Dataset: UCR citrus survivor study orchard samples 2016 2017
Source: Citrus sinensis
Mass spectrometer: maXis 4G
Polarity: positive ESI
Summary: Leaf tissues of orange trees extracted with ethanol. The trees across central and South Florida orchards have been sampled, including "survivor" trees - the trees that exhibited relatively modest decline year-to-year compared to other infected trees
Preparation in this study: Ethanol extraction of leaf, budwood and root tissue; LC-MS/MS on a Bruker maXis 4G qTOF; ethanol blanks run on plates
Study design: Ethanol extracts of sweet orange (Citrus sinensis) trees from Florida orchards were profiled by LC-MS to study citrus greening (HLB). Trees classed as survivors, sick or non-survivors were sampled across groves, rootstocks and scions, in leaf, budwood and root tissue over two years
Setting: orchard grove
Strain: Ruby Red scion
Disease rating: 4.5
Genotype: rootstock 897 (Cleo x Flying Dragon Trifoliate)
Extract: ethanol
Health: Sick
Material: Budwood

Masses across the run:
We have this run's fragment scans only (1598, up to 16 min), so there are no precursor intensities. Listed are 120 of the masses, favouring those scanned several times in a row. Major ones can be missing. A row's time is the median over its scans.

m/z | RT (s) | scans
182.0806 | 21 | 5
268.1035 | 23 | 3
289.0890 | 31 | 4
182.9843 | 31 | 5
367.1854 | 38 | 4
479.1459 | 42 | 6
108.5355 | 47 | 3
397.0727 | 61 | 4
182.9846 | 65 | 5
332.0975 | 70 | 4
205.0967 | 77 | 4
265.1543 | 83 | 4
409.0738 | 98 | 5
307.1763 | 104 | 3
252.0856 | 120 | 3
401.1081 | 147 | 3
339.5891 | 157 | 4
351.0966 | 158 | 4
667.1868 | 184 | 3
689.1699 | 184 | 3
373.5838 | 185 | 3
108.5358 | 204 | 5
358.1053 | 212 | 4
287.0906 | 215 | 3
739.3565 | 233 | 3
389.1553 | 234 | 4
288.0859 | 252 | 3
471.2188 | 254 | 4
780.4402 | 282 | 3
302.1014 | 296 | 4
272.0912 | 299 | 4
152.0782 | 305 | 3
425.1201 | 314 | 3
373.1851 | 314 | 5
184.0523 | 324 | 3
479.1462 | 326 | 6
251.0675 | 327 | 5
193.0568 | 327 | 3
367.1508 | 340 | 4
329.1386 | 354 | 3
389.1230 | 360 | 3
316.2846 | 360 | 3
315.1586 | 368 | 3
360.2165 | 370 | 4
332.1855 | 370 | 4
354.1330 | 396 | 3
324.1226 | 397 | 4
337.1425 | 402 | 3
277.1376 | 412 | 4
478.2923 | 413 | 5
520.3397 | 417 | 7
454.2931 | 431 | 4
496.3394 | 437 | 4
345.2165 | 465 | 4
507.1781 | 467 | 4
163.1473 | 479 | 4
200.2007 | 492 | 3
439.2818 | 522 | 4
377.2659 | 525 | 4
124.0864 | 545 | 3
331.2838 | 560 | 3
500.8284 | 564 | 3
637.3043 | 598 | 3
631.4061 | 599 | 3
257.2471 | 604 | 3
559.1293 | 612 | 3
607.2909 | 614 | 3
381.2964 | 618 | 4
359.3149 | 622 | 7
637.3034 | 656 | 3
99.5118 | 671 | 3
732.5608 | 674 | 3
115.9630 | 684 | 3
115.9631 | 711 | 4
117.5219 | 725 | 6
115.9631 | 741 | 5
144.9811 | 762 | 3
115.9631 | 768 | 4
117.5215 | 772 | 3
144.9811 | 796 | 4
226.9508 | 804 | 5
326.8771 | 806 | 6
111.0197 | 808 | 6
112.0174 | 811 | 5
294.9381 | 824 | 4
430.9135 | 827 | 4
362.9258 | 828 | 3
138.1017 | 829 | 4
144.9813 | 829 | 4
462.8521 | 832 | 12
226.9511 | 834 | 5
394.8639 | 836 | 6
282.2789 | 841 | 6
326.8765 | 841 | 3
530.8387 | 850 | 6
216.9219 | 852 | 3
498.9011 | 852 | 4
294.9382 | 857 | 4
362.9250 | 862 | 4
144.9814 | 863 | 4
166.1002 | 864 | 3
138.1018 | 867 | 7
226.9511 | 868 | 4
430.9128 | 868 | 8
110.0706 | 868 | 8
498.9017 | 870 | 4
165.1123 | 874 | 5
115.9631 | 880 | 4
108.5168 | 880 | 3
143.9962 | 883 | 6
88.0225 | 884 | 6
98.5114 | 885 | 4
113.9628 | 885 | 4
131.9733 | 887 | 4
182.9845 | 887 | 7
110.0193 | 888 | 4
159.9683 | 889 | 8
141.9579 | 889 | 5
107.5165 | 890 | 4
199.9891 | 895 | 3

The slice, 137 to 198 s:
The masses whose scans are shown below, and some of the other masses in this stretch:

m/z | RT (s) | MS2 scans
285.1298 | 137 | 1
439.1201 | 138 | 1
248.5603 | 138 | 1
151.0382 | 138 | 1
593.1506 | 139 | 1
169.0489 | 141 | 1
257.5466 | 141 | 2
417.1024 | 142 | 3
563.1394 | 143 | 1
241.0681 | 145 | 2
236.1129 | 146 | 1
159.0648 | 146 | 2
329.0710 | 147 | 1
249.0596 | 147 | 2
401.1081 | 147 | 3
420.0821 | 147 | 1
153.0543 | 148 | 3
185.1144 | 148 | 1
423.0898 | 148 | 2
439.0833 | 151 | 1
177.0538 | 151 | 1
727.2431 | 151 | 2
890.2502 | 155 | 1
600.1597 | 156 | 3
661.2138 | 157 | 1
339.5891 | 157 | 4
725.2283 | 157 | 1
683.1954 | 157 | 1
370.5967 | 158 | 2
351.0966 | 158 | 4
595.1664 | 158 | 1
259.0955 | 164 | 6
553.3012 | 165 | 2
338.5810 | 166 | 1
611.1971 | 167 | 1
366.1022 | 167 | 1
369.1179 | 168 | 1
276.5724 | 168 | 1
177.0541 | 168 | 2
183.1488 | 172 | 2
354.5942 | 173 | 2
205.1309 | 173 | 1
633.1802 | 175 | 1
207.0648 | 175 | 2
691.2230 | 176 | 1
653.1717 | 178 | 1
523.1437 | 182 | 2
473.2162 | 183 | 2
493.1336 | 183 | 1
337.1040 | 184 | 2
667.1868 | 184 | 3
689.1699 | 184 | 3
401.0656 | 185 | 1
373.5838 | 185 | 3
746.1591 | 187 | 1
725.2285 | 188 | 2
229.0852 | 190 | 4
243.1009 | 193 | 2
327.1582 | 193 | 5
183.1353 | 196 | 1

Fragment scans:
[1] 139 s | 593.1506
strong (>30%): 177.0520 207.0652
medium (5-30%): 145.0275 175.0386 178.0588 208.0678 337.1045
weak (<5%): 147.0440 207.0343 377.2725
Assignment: Likely formula C27H28O15 ([M+H]+, ion C27H29O15+). Estimated probability 0.94. Class: Organooxygen compounds.
Fragment ions:
- 145.0275 C9H5O2+
- 147.0440 C9H7O2+
- 175.0386 C10H7O3+
- 207.0652 C11H11O4+
- 337.1045 C20H17O5+

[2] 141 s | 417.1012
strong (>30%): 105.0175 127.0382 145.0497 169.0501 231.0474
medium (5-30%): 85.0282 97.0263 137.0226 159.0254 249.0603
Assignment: Likely formula C17H20O12 ([M+H]+, ion C17H21O12+). Estimated probability 0.96.
Fragment ions:
- 85.0282 C4H5O2+
- 105.0175 C3H5O4+
- 127.0382 C6H7O3+
- 137.0226 C7H5O3+
- 145.0497 C6H9O4+
- 169.0501 C8H9O4+
- 249.0603 C9H13O8+ loss of C8H8O4

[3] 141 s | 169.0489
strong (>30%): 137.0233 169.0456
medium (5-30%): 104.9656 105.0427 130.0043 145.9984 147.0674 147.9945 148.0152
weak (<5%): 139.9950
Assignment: Ion formula C8H9O4+; adduct and structure open. May be an in-source fragment. Estimated probability 1.00.
Fragment ions:
- 137.0233 C7H5O3+ loss of CH4O

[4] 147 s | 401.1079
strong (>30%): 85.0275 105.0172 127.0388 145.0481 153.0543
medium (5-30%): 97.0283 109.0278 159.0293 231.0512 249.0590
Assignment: Likely formula C17H20O11 ([M+H]+, ion C17H21O11+). Estimated probability 1.00. Class: Organooxygen compounds.
Possible structures for C17H20O11 [M+H]+ (probability):
- COC(=O)c1ccccc1OC1OC(COC(=O)CC(=O)O)C(O)C(O)C1O (in silico) (18%)
- other (82%)
Fragment ions:
- 85.0275 C4H5O2+
- 97.0283 C5H5O2+
- 105.0172 C3H5O4+
- 109.0278 C6H5O2+
- 127.0388 C6H7O3+
- 145.0481 C6H9O4+
- 153.0543 C8H9O3+
- 159.0293 C6H7O5+
- 231.0512 C9H11O7+ loss of C8H10O4
- 249.0590 C9H13O8+ loss of C8H8O3

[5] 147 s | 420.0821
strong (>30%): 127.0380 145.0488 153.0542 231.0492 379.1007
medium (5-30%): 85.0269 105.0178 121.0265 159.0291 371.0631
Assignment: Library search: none. Ranked ion formulas (unconfirmed): C17H23KN3O3S2+ 0.72. Top candidate: [M+K]+ of C17H23N3O3S2. Under C17H23KN3O3S2+: assigned product ions: 159.0291 C7H11S2+, 153.0542 C8H9O3+, 127.0380 C6H7O3+.

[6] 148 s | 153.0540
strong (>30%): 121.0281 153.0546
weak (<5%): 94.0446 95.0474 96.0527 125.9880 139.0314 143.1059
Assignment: Likely formula C8H8O3 ([M+H]+, ion C8H9O3+). Estimated probability 0.93.
Possible structures for C8H8O3 [M+H]+ (probability):
- Methyl salicylate, COC(=O)c1ccccc1O (10%)
- other (90%)
Fragment ions:
- 121.0281 C7H5O2+ loss of CH4O
- 153.0546 C8H9O3+ (precursor)

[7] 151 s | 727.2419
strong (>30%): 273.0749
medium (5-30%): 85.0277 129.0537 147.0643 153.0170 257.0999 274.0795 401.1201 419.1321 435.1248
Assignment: Likely formula C33H42O18 ([M+H]+, ion C33H43O18+). Estimated probability 0.97. Class: Flavonoids.
Possible structures for C33H42O18 [M+H]+ (probability):
- Naringin 6''-rhamnoside, CC1OC(OCC2OC(Oc3cc(O)c4c(c3)OC(c3ccc(O)cc3)CC4=O)C(OC3OC(C)C(O)C(O)C3O)C(O)C2O)C(O)C(O)C1O (16%)
- CC1OC(OC2C(OC3C(Oc4cc(O)c5c(c4)OC(c4ccc(O)cc4)CC5=O)OC(CO)C(O)C3O)OC(C)C(O)C2O)C(O)C(O)C1O (in silico) (4%)
- other (80%)
Fragment ions:
- 85.0277 C4H5O2+
- 129.0537 C6H9O3+
- 147.0643 C6H11O4+
- 153.0170 C7H5O4+
- 257.0999 C12H17O6+
- 273.0749 C15H13O5+
- 401.1201 C21H21O8+
- 419.1321 C21H23O9+
- 435.1248 C21H23O10+

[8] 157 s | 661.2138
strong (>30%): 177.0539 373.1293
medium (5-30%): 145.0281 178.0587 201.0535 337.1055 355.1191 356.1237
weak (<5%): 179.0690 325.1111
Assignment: Ion formula C32H37O15+; adduct and structure open. Estimated probability 0.98.
Fragment ions:
- 145.0281 C9H5O2+
- 177.0539 C10H9O3+
- 179.0690 C10H11O3+
- 201.0535 C12H9O3+
- 325.1111 C12H21O10+
- 337.1055 C20H17O5+
- 355.1191 C20H19O6+
- 373.1293 C20H21O7+

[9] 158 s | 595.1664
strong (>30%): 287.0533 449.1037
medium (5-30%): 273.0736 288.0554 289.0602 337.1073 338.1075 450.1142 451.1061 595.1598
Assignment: Ion formula C27H31O15+; adduct and structure open. Estimated probability 1.00. Class: Flavonoids.
Fragment ions:
- 273.0736 C15H13O5+
- 287.0533 C15H11O6+
- 337.1073 C20H17O5+
- 449.1037 C21H21O11+ loss of C6H10O4
- 595.1598 C27H31O15+ (precursor)

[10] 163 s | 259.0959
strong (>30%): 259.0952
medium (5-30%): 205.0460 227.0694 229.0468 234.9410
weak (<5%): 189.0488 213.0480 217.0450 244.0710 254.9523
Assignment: Best ion formula, uncertain: C15H15O4+.

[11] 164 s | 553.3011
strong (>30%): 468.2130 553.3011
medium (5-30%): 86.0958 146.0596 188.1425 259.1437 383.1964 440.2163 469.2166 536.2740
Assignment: Likely formula C30H40N4O6 ([M+H]+, ion C30H41N4O6+). Estimated probability 0.92.
Fragment ions:
- 86.0958 C5H12N+
- 146.0596 C9H8NO+
- 188.1425 C13H18N+
- 259.1437 C15H19N2O2+
- 383.1964 C22H27N2O4+ loss of C8H14N2O2
- 440.2163 C24H30N3O5+ loss of C6H11NO
- 468.2130 C25H30N3O6+ loss of C5H11N
- 536.2740 C30H38N3O6+ loss of NH3
- 553.3011 C30H41N4O6+ (precursor)

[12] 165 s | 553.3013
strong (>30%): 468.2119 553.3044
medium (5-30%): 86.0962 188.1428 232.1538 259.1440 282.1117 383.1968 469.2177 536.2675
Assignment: Ion formula C30H41N4O6+; adduct and structure open. Estimated probability 0.93.
Fragment ions:
- 86.0962 C5H12N+
- 188.1428 C13H18N+
- 232.1538 C11H22NO4+
- 259.1440 C15H19N2O2+
- 282.1117 C17H16NO3+
- 468.2119 C25H30N3O6+ loss of C5H11N
- 553.3044 C30H41N4O6+ (precursor)

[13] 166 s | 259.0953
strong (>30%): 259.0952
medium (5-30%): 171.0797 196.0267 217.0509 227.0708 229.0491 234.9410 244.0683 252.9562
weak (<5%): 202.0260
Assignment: Ion formula C15H15O4+; adduct and structure open. Estimated probability 0.96.
Possible structures for C15H14O4 [M+H]+ (probability):
- Xanthoxyletin, COc1c2c(cc3oc(=O)ccc13)OC(C)(C)C=C2 (7%)
- 5-Methoxyseselin, COc1cc2c(c3oc(=O)ccc13)C=CC(C)(C)O2 (6%)
- 6-methoxy-8,8-dimethyl-2H,8H-pyrano[3,2-g]chromen-2-one, COC1=CC(C)(C)Oc2cc3oc(=O)ccc3cc21 (4%)
- other (83%)
Fragment ions:
- 171.0797 C12H11O+ loss of C3H4O3
- 217.0509 C12H9O4+ loss of C3H6
- 227.0708 C14H11O3+ loss of CH4O
- 229.0491 C13H9O4+ loss of C2H6
- 259.0952 C15H15O4+ (precursor)

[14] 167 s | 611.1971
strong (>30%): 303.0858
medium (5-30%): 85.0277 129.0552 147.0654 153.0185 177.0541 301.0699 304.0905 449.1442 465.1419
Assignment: Formula C28H34O15, ion [M+H]+. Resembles Hesperidin (COc1ccc(C2CC(=O)c3c(O)cc(OC4OC(COC5OC(C)C(O)C(O)C5O)C(O)C(O)C4O)cc3O2)cc1O) but not peak for peak; possibly an isomer. Could also be 7-[(2-O-alpha-L-Rhamnopyranosyl-beta-D-glucopyranosyl)oxy]-4',5-dihydroxy-3'-methoxyflavanone (COc1cc(C2CC(=O)c3c(O)cc(OC4OC(CO)C(O)C(O)C4OC4OC(C)C(O)C(O)C4O)cc3O2)ccc1O). (Phenylpropanoids and polyketides > Flavonoids).
Fragment ions:
- 85.0277 C4H5O2+
- 129.0552 C6H9O3+
- 147.0654 C6H11O4+
- 153.0185 C7H5O4+
- 177.0541 C10H9O3+
- 303.0858 C16H15O6+
- 449.1442 C22H25O10+ loss of C6H10O5
- 465.1419 C22H25O11+ loss of C6H10O4

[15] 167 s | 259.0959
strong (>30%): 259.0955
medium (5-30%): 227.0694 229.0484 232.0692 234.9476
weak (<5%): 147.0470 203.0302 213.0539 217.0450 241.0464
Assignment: Best ion formula, uncertain: C15H15O4+.

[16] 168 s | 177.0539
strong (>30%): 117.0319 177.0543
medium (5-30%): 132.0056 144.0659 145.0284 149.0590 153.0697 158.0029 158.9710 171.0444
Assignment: Ion formula C10H9O3+; adduct and structure open. May be an in-source fragment. Estimated probability 0.93.
Fragment ions:
- 117.0319 C8H5O+ loss of C2H4O2
- 145.0284 C9H5O2+ loss of CH4O
- 149.0590 C9H9O2+ loss of CO
- 177.0543 C10H9O3+ (precursor)

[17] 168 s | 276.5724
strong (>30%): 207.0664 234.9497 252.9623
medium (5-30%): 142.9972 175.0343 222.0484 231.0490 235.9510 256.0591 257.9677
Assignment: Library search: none. Formula: undetermined.

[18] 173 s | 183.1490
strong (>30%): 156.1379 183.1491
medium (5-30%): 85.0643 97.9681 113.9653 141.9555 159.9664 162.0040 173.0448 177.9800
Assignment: Likely formula C10H18N2O ([M+H]+, ion C10H19N2O+). Estimated probability 0.88.
Fragment ions:
- 85.0643 C5H9O+ loss of C5H10N2
- 156.1379 C9H18NO+ loss of HCN
- 183.1491 C10H19N2O+ (precursor)

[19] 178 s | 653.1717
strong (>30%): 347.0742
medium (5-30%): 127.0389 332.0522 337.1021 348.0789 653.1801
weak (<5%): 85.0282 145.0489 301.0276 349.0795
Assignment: Likely formula C29H32O17 ([M+H]+, ion C29H33O17+). Estimated probability 0.94.
Possible structures for C29H32O17 [M+H]+ (probability):
- COc1cc(-c2oc3c(OC)c(O)cc(O)c3c(=O)c2OC2OC(COC(=O)CC(C)(O)CC(=O)O)C(O)C(O)C2O)ccc1O (29%)
- COc1cc(-c2oc3cc(O)c(OC)c(O)c3c(=O)c2OC2OC(COC(=O)CC(C)(O)CC(=O)O)C(O)C(O)C2O)ccc1O (in silico) (7%)
- other (64%)
Fragment ions:
- 127.0389 C6H7O3+
- 145.0489 C6H9O4+
- 347.0742 C17H15O8+

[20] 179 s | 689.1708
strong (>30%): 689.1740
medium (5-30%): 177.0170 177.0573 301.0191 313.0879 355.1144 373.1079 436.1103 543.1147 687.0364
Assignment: Best ion formula, uncertain: C30H34NaO17+. A better scan would help confirm this.

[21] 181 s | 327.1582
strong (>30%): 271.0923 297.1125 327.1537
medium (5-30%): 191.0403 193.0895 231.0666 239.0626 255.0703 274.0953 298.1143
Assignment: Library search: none. Formula: undetermined.

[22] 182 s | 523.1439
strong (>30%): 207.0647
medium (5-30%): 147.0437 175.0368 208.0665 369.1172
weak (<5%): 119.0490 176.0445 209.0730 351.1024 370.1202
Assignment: Likely formula C24H26O13 ([M+H]+, ion C24H27O13+). A better scan would help confirm this. Estimated probability 0.84.
Fragment ions:
- 147.0437 C9H7O2+
- 207.0647 C11H11O4+
- 369.1172 C17H21O9+ loss of C7H6O4

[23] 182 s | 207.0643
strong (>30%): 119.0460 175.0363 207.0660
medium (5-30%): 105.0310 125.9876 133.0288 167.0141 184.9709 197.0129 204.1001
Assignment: Ion formula C11H11O4+; adduct and structure open. May be an in-source fragment. Some main peaks are unassigned, so the spectrum may be mixed.

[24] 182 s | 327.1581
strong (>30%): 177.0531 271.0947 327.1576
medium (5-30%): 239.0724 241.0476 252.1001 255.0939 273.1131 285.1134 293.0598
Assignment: Best ion formula, uncertain: C20H23O4+.

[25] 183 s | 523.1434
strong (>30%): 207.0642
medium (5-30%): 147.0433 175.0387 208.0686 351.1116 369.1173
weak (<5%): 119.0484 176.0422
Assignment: Likely formula C24H26O13 ([M+H]+, ion C24H27O13+). Estimated probability 0.99. Class: Organooxygen compounds.
Fragment ions:
- 147.0433 C9H7O2+
- 175.0387 C10H7O3+
- 207.0642 C11H11O4+
- 369.1173 C17H21O9+ loss of C7H6O4

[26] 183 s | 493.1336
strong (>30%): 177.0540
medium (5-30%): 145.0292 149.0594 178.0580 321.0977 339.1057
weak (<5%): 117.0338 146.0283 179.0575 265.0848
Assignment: Ion formula C23H25O12+; adduct and structure open. Estimated probability 1.00.
Fragment ions:
- 145.0292 C9H5O2+
- 149.0594 C9H9O2+
- 177.0540 C10H9O3+
- 321.0977 C16H17O7+ loss of C7H8O5
- 339.1057 C16H19O8+ loss of C7H6O4

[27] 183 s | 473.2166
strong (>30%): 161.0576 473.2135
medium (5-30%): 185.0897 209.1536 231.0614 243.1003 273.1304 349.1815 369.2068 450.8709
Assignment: Ion formula C26H33O8+; adduct and structure open. A better scan would help confirm this. Some main peaks are unassigned, so the spectrum may be mixed.

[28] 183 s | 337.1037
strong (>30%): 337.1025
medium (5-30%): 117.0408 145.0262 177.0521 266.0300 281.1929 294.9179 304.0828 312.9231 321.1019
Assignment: Best ion formula, uncertain: C18H18NaO5+. Another ion of the same compound would help confirm this.

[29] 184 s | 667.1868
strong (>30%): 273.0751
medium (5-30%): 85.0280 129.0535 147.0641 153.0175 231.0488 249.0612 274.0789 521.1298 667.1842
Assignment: Likely 6''-O-Malonylnaringin, CC1OC(OC2C(Oc3cc(O)c4c(c3)OC(c3ccc(O)cc3)CC4=O)OC(COC(=O)CC(=O)O)C(O)C2O)C(O)C(O)C1O or a close isomer (C30H34O17, [M+H]+). Estimated probability 0.72. Class: Flavonoids.
Fragment ions:
- 85.0280 C4H5O2+
- 129.0535 C6H9O3+
- 147.0641 C6H11O4+
- 153.0175 C7H5O4+
- 231.0488 C9H11O7+
- 249.0612 C9H13O8+
- 273.0751 C15H13O5+
- 521.1298 C24H25O13+ loss of C6H10O4
- 667.1842 C30H35O17+ (precursor)

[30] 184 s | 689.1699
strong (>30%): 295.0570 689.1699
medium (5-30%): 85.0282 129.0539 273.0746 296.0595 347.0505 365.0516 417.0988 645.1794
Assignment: Comes out with scan 29, and together they fit one molecule, C30H34O17, as [M+H]+ there and [M+Na]+ here. So this ion is probably C30H34NaO17+.
Possible structures for C30H34O17 [M+Na]+ (probability):
- 6''-O-Malonylnaringin, CC1OC(OC2C(Oc3cc(O)c4c(c3)OC(c3ccc(O)cc3)CC4=O)OC(COC(=O)CC(=O)O)C(O)C2O)C(O)C(O)C1O (44%)
- other (56%)
Fragment ions:
- 85.0282 C4H5O2+
- 129.0539 C6H9O3+
- 365.0516 C16H13O10+
- 645.1794 C29H34NaO15+ loss of CO2
- 689.1699 C30H34NaO17+ (precursor)

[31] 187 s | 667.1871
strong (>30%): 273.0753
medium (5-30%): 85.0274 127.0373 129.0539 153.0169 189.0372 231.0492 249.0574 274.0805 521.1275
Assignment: Likely 6''-O-Malonylnaringin, CC1OC(OC2C(Oc3cc(O)c4c(c3)OC(c3ccc(O)cc3)CC4=O)OC(COC(=O)CC(=O)O)C(O)C2O)C(O)C(O)C1O or a close isomer (C30H34O17, [M+H]+). Estimated probability 0.71. Class: Flavonoids.
Fragment ions:
- 85.0274 C4H5O2+
- 127.0373 C6H7O3+
- 129.0539 C6H9O3+
- 153.0169 C7H5O4+
- 231.0492 C9H11O7+
- 273.0753 C15H13O5+
- 521.1275 C24H25O13+ loss of C6H10O4

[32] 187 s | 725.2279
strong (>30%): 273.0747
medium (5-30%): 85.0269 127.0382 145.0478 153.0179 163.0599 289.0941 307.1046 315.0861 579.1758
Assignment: Level 3: C33H40O18 | [M+H]+ | Melitidin or isomer | CC1OC(OC2C(Oc3cc(O)c4c(c3)OC(c3ccc(O)cc3)CC4=O)OC(COC(=O)CC(C)(O)CC(=O)O)C(O)C2O)C(O)C(O)C1O.
Fragment ions:
- 85.0269 C4H5O2+
- 127.0382 C6H7O3+
- 153.0179 C7H5O4+
- 163.0599 C6H11O5+
- 273.0747 C15H13O5+
- 307.1046 C12H19O9+
- 315.0861 C17H15O6+

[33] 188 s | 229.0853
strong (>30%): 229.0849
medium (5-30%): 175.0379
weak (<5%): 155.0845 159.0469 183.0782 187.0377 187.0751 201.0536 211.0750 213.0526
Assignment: Likely formula C14H12O3 ([M+H]+, ion C14H13O3+). Estimated probability 0.92.
Possible structures for C14H12O3 [M+H]+ (probability):
- Seselin, CC1(C)C=Cc2c(ccc3ccc(=O)oc23)O1 (18%)
- Xanthyletin, CC1(C)C=Cc2cc3ccc(=O)oc3cc2O1 (11%)
- other (71%)
Fragment ions:
- 155.0845 C12H11+ loss of C2H2O3
- 175.0379 C10H7O3+ loss of C4H6
- 187.0377 C11H7O3+ loss of C3H6
- 187.0751 C12H11O2+ loss of C2H2O
- 201.0536 C12H9O3+ loss of C2H4
- 211.0750 C14H11O2+ loss of H2O
- 213.0526 C13H9O3+ loss of CH4
- 229.0849 C14H13O3+ (precursor)

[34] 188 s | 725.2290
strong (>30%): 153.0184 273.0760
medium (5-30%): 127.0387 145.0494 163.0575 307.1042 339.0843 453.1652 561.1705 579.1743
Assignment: Tentatively Melitidin, CC1OC(OC2C(Oc3cc(O)c4c(c3)OC(c3ccc(O)cc3)CC4=O)OC(COC(=O)CC(C)(O)CC(=O)O)C(O)C2O)C(O)C(O)C1O or a related isomer (C33H40O18, [M+H]+). Estimated probability 0.50. Class: Flavonoids.
Fragment ions:
- 127.0387 C6H7O3+
- 145.0494 C6H9O4+
- 153.0184 C7H5O4+
- 273.0760 C15H13O5+
- 307.1042 C12H19O9+
- 339.0843 C19H15O6+
- 561.1705 C31H29O10+
- 579.1743 C27H31O14+ loss of C6H10O4

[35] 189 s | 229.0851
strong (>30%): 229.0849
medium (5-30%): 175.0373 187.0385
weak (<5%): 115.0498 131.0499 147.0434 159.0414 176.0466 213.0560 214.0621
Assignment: Likely formula C14H12O3 ([M+H]+, ion C14H13O3+). Estimated probability 0.95.
Possible structures for C14H12O3 [M+H]+ (probability):
- Seselin, CC1(C)C=Cc2c(ccc3ccc(=O)oc23)O1 (19%)
- Xanthyletin, CC1(C)C=Cc2cc3ccc(=O)oc3cc2O1 (11%)
- other (70%)
Fragment ions:
- 131.0499 C9H7O+ loss of C5H6O2
- 147.0434 C9H7O2+ loss of C5H6O
- 175.0373 C10H7O3+ loss of C4H6
- 187.0385 C11H7O3+ loss of C3H6
- 213.0560 C13H9O3+ loss of CH4
- 229.0849 C14H13O3+ (precursor)

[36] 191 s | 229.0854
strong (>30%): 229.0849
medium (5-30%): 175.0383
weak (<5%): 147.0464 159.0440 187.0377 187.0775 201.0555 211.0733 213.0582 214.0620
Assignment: Ion formula C14H13O3+; adduct and structure open. Estimated probability 1.00.
Fragment ions:
- 159.0440 C10H7O2+ loss of C4H6O
- 175.0383 C10H7O3+ loss of C4H6
- 187.0377 C11H7O3+ loss of C3H6
- 201.0555 C12H9O3+ loss of C2H4
- 211.0733 C14H11O2+ loss of H2O
- 229.0849 C14H13O3+ (precursor)

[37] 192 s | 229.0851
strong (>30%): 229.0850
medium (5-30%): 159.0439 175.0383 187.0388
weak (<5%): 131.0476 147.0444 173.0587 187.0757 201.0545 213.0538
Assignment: Ion formula C14H13O3+; adduct and structure open. Estimated probability 1.00.
Fragment ions:
- 131.0476 C9H7O+ loss of C5H6O2
- 147.0444 C9H7O2+ loss of C5H6O
- 159.0439 C10H7O2+ loss of C4H6O
- 173.0587 C11H9O2+ loss of C3H4O
- 175.0383 C10H7O3+ loss of C4H6
- 187.0388 C11H7O3+ loss of C3H6
- 187.0757 C12H11O2+ loss of C2H2O
- 201.0545 C12H9O3+ loss of C2H4
- 213.0538 C13H9O3+ loss of CH4
- 229.0850 C14H13O3+ (precursor)

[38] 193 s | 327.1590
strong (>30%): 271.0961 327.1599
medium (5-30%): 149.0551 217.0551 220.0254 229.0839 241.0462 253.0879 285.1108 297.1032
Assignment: Ion formula C20H23O4+; adduct and structure open.

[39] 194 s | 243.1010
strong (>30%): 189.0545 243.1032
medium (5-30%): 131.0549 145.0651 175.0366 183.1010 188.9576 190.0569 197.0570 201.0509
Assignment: Ion formula C15H15O3+; adduct and structure open.

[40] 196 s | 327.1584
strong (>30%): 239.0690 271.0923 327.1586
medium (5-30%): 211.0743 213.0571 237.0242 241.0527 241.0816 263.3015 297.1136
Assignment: Best ion formula, uncertain: C20H23O4+.

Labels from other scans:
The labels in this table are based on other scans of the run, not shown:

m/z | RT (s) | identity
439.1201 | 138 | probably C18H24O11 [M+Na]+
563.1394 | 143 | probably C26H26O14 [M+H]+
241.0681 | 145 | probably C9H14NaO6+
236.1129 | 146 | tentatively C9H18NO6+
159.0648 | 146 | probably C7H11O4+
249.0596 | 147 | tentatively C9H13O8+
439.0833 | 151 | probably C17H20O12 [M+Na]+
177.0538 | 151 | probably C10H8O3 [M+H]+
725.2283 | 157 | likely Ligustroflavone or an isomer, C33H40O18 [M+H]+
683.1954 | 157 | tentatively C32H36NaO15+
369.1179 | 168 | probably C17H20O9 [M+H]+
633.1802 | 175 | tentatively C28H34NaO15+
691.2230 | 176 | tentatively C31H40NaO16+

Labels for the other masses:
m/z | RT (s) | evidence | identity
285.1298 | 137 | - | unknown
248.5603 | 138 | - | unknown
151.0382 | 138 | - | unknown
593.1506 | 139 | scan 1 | probably C27H28O15 [M+H]+
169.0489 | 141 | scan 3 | C8H9O4+
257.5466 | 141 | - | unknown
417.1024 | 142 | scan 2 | probably C17H20O12 [M+H]+
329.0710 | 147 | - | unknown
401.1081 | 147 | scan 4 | probably C17H20O11 [M+H]+
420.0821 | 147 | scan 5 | unknown
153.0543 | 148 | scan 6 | probably C8H8O3 [M+H]+
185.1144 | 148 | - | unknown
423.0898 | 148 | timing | probably [M+Na]+ of the molecule that gives 401.1081 (C17H20O11)
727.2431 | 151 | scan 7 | probably C33H42O18 [M+H]+
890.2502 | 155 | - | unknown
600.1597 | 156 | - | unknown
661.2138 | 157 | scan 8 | C32H37O15+
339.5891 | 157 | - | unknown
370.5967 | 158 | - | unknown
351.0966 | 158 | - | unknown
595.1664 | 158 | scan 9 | C27H31O15+
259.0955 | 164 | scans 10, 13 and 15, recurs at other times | tentatively C15H15O4+ (perhaps background, or a peak's tail)
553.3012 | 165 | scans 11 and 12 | probably C30H40N4O6 [M+H]+
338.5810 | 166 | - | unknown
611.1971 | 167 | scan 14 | tentatively Hesperidin or an isomer, C28H34O15 [M+H]+
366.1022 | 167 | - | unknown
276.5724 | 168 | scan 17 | unknown
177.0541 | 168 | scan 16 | C10H9O3+
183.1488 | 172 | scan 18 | probably C10H18N2O [M+H]+
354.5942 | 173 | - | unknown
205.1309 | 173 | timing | probably [M+Na]+ of the molecule that gives 183.1488 (C10H18N2O)
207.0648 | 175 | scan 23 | probably C11H11O4+ (the spectrum may be mixed)
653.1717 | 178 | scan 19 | probably C29H32O17 [M+H]+
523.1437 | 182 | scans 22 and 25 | probably C24H26O13 [M+H]+
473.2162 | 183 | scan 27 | probably C26H33O8+ (the spectrum may be mixed)
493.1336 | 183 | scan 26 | C23H25O12+
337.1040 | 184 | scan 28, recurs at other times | tentatively C18H18NaO5+ (perhaps background, or a peak's tail)
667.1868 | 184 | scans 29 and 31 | likely 6''-O-Malonylnaringin or an isomer, C30H34O17 [M+H]+
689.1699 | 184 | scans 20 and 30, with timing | probably [M+Na]+ of the molecule that gives 667.1868 (likely 6''-O-Malonylnaringin or an isomer)
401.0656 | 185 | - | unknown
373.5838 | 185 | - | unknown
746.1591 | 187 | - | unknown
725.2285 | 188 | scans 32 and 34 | tentatively Melitidin or an isomer, C33H40O18 [M+H]+
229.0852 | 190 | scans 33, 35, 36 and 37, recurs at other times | probably C14H12O3 [M+H]+ (perhaps background, or a peak's tail)
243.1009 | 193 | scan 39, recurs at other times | probably C15H15O3+ (perhaps background, or a peak's tail)
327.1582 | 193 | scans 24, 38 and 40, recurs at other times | tentatively C20H23O4+ (perhaps background, or a peak's tail)
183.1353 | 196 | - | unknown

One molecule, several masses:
- At 147 s, 2 masses probably come from one molecule, C17H20O11: 401.1081 [M+H]+ and 423.0898 [M+Na]+.
- At 172 s, 2 masses probably come from one molecule, C10H18N2O: 183.1488 [M+H]+ and 205.1309 [M+Na]+.
- At 184 s, 2 masses probably come from one molecule, likely 6''-O-Malonylnaringin or an isomer (C30H34O17): 667.1868 [M+H]+ and 689.1699 [M+Na]+.